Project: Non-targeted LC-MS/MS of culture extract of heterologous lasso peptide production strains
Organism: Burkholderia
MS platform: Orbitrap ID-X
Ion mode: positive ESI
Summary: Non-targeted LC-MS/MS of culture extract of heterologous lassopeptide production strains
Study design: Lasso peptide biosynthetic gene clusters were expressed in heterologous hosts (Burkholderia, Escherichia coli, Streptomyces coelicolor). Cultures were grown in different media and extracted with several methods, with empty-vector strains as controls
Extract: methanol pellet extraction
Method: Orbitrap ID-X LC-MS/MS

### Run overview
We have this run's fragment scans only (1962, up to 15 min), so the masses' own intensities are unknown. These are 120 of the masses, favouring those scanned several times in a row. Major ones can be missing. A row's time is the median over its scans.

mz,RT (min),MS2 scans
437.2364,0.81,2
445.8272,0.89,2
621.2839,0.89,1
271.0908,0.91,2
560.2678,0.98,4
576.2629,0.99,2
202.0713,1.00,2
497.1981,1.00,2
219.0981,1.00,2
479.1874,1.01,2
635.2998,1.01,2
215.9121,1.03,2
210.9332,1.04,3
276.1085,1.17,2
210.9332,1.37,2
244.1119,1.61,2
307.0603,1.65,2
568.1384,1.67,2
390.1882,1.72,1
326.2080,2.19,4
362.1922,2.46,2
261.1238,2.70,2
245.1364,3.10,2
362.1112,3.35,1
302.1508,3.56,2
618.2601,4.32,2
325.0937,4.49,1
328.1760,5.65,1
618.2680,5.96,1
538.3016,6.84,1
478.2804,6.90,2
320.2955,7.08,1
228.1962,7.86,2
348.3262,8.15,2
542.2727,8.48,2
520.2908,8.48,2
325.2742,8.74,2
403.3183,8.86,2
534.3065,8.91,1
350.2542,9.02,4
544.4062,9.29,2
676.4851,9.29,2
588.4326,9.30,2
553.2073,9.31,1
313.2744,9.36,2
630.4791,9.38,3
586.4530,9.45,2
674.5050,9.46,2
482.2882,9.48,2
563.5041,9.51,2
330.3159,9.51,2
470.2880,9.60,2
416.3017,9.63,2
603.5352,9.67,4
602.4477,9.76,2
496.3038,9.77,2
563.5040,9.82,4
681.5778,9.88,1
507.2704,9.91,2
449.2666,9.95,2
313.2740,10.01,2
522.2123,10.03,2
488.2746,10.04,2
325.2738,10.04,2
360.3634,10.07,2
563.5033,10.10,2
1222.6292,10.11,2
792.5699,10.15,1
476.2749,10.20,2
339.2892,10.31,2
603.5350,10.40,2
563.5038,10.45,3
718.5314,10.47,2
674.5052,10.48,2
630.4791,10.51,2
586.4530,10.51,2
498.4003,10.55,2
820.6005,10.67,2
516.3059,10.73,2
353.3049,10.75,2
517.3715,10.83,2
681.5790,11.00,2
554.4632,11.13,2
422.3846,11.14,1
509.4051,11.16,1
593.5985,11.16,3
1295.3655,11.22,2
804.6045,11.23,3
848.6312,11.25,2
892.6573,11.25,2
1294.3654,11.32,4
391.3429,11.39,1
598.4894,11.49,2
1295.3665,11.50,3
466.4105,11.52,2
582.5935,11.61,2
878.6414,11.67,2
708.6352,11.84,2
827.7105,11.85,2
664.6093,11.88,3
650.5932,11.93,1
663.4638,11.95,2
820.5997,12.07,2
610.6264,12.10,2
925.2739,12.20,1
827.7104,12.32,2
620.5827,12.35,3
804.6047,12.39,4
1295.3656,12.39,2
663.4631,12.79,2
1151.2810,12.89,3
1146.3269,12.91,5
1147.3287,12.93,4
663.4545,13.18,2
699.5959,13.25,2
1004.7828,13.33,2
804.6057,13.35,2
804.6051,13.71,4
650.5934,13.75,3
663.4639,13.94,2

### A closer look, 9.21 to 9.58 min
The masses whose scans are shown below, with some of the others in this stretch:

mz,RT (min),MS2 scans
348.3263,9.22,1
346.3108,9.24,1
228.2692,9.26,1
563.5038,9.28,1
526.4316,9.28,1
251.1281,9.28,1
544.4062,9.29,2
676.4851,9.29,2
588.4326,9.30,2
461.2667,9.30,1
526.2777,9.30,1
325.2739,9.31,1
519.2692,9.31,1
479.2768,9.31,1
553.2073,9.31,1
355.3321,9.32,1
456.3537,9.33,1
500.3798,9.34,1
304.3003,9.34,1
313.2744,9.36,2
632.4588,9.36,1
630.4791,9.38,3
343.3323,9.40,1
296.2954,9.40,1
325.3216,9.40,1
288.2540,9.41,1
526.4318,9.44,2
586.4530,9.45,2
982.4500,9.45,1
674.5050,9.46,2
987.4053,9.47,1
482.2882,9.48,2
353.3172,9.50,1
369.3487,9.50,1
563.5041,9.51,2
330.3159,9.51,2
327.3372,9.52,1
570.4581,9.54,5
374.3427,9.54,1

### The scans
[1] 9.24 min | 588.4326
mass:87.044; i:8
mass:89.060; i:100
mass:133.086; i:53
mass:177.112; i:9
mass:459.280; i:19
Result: Likely formula C28H58O11 ([M+NH4]+, ion C28H62NO11+). Estimated probability 0.97.
Ranked candidates for C28H58O11 [M+NH4]+: CCCCCCCCOCCOCCOCCOCCOCCOCCOCCOCCOCCOCCO 0.35; CCCCC(CC)COCCOCCOCCOCCOCCOCCOCCOCCOCCOCCO 0.07; something else 0.58
Peak formulas, by exact mass: m/z 87.044 C4H7O2+; m/z 89.060 C4H9O2+; m/z 177.112 C8H17O4+; m/z 459.280 C20H43O11+

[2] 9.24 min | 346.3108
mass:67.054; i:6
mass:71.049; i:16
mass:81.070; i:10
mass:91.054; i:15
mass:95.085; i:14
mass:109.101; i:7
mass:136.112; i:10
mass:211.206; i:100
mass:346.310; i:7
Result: Likely formula C23H40NO ([M]+, ion C23H40NO+). Estimated probability 0.97.
Ranked candidates for C23H40NO [M]+: CCCCCCCCCCC(=O)CCC[N+](C)(C)Cc1ccccc1 (in silico) 0.17; something else 0.83
Peak formulas, by exact mass: m/z 67.054 C5H7+; m/z 71.049 C4H7O+; m/z 81.070 C6H9+; m/z 91.054 C7H7+; m/z 95.085 C7H11+; m/z 109.101 C8H13+; m/z 136.112 C9H14N+; m/z 211.206 C14H27O+; m/z 346.310 precursor

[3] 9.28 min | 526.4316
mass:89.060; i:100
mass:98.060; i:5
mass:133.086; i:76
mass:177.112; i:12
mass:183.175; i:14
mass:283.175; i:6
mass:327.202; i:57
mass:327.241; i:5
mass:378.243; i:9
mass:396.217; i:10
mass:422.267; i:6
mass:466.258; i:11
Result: Likely formula C27H56O8 ([M+NH4]+, ion C27H60NO8+). Estimated probability 0.96.
Ranked candidates for C27H56O8 [M+NH4]+: CCCCCCCCCCCCCOCCOCCOCCOCCOCCOCCOCCO 0.19; CCCCCCCCCCCC(C)OCCOCCOCCOCCOCCOCCOCCO (in silico) 0.10; something else 0.71
Peak formulas, by exact mass: m/z 183.175 C12H23O+; m/z 283.175 C12H27O7+; m/z 327.202 C14H31O8+

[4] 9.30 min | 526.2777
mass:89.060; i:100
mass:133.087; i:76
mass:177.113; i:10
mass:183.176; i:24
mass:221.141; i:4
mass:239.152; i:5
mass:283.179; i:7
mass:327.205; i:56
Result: Ion formula probably C28H41NNaO7+. This scan alone may not settle the call. Estimated probability 0.81.
Ranked candidates for C28H41NO7 [M+Na]+: CC(=O)OC(C)C=CC(=O)NC1CC(C)C(CC=C(C)C=CC2CC3(CO3)CC(CC=O)O2)OC1C 0.14; Spliceostatin B, C=C1CC(C=CC(C)=CCC2OC(C)C(NC(=O)C=CC(C)OC(C)=O)CC2C)OC(CC(=O)O)C1 0.14; CC(=O)OC(C)C=CC(=O)NC1CC(C)C(CC=C(C)C=CC2OC3(CC3)CC3(CO3)C2O)OC1C 0.13; something else 0.59
Peak formulas, by exact mass: m/z 327.205 C17H29NO5+•

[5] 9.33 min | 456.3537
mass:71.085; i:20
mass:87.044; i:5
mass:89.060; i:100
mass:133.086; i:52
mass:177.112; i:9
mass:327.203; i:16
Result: Likely formula C22H46O8 ([M+NH4]+, ion C22H50NO8+). Estimated probability 1.00.
Ranked candidates for C22H46O8 [M+NH4]+: CCCCCCCCOCCOCCOCCOCCOCCOCCOCCO 0.47; CCCCC(CC)COCCOCCOCCOCCOCCOCCOCCO 0.09; something else 0.44
Peak formulas, by exact mass: m/z 71.085 C5H11+; m/z 87.044 C4H7O2+; m/z 89.060 C4H9O2+; m/z 177.112 C8H17O4+

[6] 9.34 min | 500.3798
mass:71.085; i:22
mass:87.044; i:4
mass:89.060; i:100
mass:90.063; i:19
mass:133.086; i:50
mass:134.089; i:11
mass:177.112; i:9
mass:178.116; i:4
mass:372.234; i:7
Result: Likely formula C24H50O9 ([M+NH4]+, ion C24H54NO9+). Estimated probability 0.96.
Peak formulas, by exact mass: m/z 71.085 C5H11+; m/z 87.044 C4H7O2+; m/z 89.060 C4H9O2+; m/z 177.112 C8H17O4+

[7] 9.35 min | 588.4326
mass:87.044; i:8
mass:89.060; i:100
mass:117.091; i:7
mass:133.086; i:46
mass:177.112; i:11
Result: Likely formula C28H58O11 ([M+NH4]+, ion C28H62NO11+). Estimated probability 0.97.
Ranked candidates for C28H58O11 [M+NH4]+: CCCCCCCCOCCOCCOCCOCCOCCOCCOCCOCCOCCOCCO 0.35; CCCCC(CC)COCCOCCOCCOCCOCCOCCOCCOCCOCCOCCO 0.07; something else 0.58
Peak formulas, by exact mass: m/z 87.044 C4H7O2+; m/z 89.060 C4H9O2+; m/z 117.091 C6H13O2+; m/z 177.112 C8H17O4+

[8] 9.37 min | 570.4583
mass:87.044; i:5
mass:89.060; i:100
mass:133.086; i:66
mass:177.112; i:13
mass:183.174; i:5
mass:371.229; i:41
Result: Likely formula C29H60O9 ([M+NH4]+, ion C29H64NO9+). Estimated probability 0.96. Likely class: Organooxygen compounds.
Ranked candidates for C29H60O9 [M+NH4]+: CCCCCCCCCCCC(C)OCCOCCOCCOCCOCCOCCOCCOCCO 0.26; CCCCCCCCCCCCCOCCOCCOCCOCCOCCOCCOCCOCCO 0.14; CCCCCCCCCCC(CC)OCCOCCOCCOCCOCCOCCOCCOCCO (in silico) 0.04; CCCCCCC(CCCCCC)OCCOCCOCCOCCOCCOCCOCCOCCO (in silico) 0.03; something else 0.53
Peak formulas, by exact mass: m/z 87.044 C4H7O2+; m/z 89.060 C4H9O2+; m/z 177.112 C8H17O4+; m/z 183.174 C12H23O+

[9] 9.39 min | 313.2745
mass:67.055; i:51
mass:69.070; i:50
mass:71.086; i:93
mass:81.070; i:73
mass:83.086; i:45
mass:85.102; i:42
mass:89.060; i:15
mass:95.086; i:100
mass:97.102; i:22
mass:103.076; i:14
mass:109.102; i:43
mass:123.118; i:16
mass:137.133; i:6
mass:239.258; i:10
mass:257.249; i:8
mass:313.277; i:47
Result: The ion is C19H37O3+. Estimated probability 1.00.
Peak formulas, by exact mass: m/z 67.055 C5H7+; m/z 69.070 C5H9+; m/z 71.086 C5H11+; m/z 81.070 C6H9+; m/z 83.086 C6H11+; m/z 85.102 C6H13+; m/z 95.086 C7H11+; m/z 97.102 C7H13+; m/z 103.076 C5H11O2+; m/z 109.102 C8H13+; m/z 123.118 C9H15+; m/z 137.133 C10H17+; m/z 313.277 precursor

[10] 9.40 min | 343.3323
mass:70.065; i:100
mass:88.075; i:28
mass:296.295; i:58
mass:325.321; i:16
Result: Likely formula C20H42N2O2 ([M+H]+, ion C20H43N2O2+). Estimated probability 0.89.
Peak formulas, by exact mass: m/z 70.065 C4H8N+; m/z 88.075 C4H10NO+; m/z 296.295 C19H38NO+; m/z 325.321 C20H41N2O+

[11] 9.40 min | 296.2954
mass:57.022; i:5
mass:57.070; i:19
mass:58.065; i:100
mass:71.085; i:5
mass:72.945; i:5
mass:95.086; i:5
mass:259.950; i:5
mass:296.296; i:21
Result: The ion is C19H38NO+. Estimated probability 1.00.
Peak formulas, by exact mass: m/z 57.070 C4H9+; m/z 58.065 C3H8N+; m/z 71.085 C5H11+; m/z 95.086 C7H11+; m/z 296.296 precursor

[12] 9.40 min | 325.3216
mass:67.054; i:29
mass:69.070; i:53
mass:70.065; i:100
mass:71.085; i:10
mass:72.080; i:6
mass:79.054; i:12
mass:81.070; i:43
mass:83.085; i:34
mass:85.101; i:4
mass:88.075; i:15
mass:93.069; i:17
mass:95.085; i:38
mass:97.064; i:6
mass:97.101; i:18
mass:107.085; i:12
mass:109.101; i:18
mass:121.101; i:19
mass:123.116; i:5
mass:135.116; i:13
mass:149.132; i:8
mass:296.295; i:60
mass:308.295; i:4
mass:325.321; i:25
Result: Ion formula probably C20H41N2O+. Estimated probability 0.88.
Peak formulas, by exact mass: m/z 67.054 C5H7+; m/z 69.070 C5H9+; m/z 70.065 C4H8N+; m/z 71.085 C5H11+; m/z 72.080 C4H10N+; m/z 79.054 C6H7+; m/z 81.070 C6H9+; m/z 83.085 C6H11+; m/z 85.101 C6H13+; m/z 88.075 C4H10NO+; m/z 93.069 C7H9+; m/z 95.085 C7H11+; m/z 97.064 C6H9O+; m/z 97.101 C7H13+; m/z 107.085 C8H11+; m/z 109.101 C8H13+; m/z 121.101 C9H13+; m/z 123.116 C9H15+; m/z 135.116 C10H15+; m/z 149.132 C11H17+; m/z 296.295 C19H38NO+; m/z 308.295 C20H38NO+; m/z 325.321 precursor

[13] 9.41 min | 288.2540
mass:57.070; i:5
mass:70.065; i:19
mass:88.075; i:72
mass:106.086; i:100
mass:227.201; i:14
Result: [M+H]+ of Lauryl diethanolamide (C16H33NO3); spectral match. CCCCCCCCCCCC(=O)N(CCO)CCO The spectrum does not place double bonds or branches.
Peak formulas, by exact mass: m/z 57.070 C4H9+; m/z 70.065 C4H8N+; m/z 88.075 C4H10NO+; m/z 106.086 C4H12NO2+; m/z 227.201 C14H27O2+

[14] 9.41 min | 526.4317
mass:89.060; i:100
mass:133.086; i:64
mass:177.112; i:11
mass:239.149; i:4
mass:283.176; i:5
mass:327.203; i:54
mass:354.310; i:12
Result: Likely formula C27H56O8 ([M+NH4]+, ion C27H60NO8+). Estimated probability 0.98.
Ranked candidates for C27H56O8 [M+NH4]+: CCCCCCCCCCCCCOCCOCCOCCOCCOCCOCCOCCO 0.19; CCCCCCCCCCCC(C)OCCOCCOCCOCCOCCOCCOCCO (in silico) 0.10; something else 0.71
Peak formulas, by exact mass: m/z 239.149 C10H23O6+; m/z 283.176 C12H27O7+

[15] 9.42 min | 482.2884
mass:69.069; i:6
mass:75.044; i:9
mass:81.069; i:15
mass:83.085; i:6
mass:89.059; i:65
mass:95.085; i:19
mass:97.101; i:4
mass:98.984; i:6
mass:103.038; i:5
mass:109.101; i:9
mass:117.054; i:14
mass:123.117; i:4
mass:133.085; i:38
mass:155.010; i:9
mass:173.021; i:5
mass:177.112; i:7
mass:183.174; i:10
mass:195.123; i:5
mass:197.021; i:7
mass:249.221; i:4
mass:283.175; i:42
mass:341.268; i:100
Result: The ion is C22H45NO8P+. Estimated probability 1.00. Likely class: Glycerophospholipids.
Peak formulas, by exact mass: m/z 69.069 C5H9+; m/z 75.044 C3H7O2+; m/z 81.069 C6H9+; m/z 83.085 C6H11+; m/z 89.059 C4H9O2+; m/z 95.085 C7H11+; m/z 97.101 C7H13+; m/z 98.984 H4O4P+; m/z 103.038 C4H7O3+; m/z 109.101 C8H13+; m/z 117.054 C5H9O3+; m/z 123.117 C9H15+; m/z 155.010 C3H8O5P+; m/z 173.021 C3H10O6P+; m/z 177.112 C8H17O4+; m/z 183.174 C12H23O+; m/z 195.123 C8H19O5+; m/z 197.021 C5H10O6P+; m/z 249.221 C17H29O+; m/z 341.268 C20H37O4+

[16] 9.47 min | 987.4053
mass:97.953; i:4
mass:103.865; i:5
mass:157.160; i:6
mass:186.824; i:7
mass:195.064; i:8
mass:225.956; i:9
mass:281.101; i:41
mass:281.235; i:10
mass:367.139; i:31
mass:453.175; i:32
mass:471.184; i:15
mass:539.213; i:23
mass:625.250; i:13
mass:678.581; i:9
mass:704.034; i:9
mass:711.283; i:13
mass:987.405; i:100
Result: Likely formula C44H68O23 ([M+Na]+, ion C44H68NaO23+). This scan alone may not settle the call. Estimated probability 0.90.
Ranked candidates for C44H68O23 [M+Na]+: CC(O)CC(=O)OC(C)CC(=O)OC(C)CC(=O)OC(C)CC(=O)OC(C)CC(=O)OC(C)CC(=O)OC(C)CC(=O)OC(C)CC(=O)OC(C)CC(=O)OC(C)CC(=O)OC(C)CC(=O)O (in silico) 0.18; something else 0.82
Peak formulas, by exact mass: m/z 195.064 C10H11O4+; m/z 281.101 C12H18NaO6+; m/z 367.139 C18H23O8+; m/z 453.175 C22H29O10+; m/z 625.250 C30H41O14+; m/z 987.405 precursor

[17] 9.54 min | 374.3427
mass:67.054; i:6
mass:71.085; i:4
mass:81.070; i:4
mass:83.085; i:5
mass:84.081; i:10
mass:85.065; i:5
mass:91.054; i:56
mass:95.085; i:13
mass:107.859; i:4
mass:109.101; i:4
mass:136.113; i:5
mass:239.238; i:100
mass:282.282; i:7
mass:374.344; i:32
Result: Likely formula C25H44NO ([M]+, ion C25H44NO+).

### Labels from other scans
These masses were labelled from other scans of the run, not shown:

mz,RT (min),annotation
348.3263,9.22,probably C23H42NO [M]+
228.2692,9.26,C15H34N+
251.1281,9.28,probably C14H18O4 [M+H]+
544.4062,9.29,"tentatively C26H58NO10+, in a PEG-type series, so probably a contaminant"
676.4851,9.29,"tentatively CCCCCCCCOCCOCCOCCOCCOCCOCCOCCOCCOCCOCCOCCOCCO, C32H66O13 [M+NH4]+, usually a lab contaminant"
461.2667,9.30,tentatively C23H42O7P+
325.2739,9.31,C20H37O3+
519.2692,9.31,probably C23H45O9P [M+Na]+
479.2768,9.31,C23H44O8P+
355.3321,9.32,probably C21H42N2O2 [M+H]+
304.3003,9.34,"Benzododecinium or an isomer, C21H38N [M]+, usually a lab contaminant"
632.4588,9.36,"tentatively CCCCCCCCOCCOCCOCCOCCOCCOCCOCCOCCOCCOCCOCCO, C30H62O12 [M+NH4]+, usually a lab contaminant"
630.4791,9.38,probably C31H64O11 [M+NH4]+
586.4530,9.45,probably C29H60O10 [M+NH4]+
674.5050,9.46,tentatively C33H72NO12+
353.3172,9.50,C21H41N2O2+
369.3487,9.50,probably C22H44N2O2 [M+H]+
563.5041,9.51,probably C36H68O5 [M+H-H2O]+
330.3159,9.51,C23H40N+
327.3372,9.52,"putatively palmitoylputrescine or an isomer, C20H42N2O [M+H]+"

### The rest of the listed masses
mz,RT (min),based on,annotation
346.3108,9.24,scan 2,probably C23H40NO [M]+
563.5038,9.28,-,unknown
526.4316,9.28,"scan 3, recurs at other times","probably C27H56O8 [M+NH4]+ (perhaps background, or a peak's tail)"
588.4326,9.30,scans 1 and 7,"probably C28H58O11 [M+NH4]+, in a PEG-type series, so probably a contaminant"
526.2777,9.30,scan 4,tentatively C28H41NNaO7+
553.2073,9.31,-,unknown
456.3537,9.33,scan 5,"probably C22H46O8 [M+NH4]+, in a PEG-type series, so probably a contaminant"
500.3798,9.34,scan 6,"probably C24H50O9 [M+NH4]+, in a PEG-type series, so probably a contaminant"
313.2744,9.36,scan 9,C19H37O3+
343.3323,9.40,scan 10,probably C20H42N2O2 [M+H]+
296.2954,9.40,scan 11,C19H38NO+
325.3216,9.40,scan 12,tentatively C20H41N2O+
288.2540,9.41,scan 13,"putatively Lauryl diethanolamide or an isomer, C16H33NO3 [M+H]+, usually a lab contaminant"
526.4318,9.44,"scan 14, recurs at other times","probably C27H56O8 [M+NH4]+ (perhaps background, or a peak's tail)"
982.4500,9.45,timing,probably [M+NH4]+ of the molecule that gives 987.4053 (C44H68O23)
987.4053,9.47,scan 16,probably C44H68O23 [M+Na]+
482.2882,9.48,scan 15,C22H45NO8P+
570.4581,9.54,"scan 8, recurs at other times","probably C29H60O9 [M+NH4]+ (perhaps background, or a peak's tail)"
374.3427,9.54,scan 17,probably C25H44NO [M]+

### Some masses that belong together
- At 9.47 min, 2 masses probably come from one molecule, C44H68O23: 987.4053 [M+Na]+ and 982.4500 [M+NH4]+.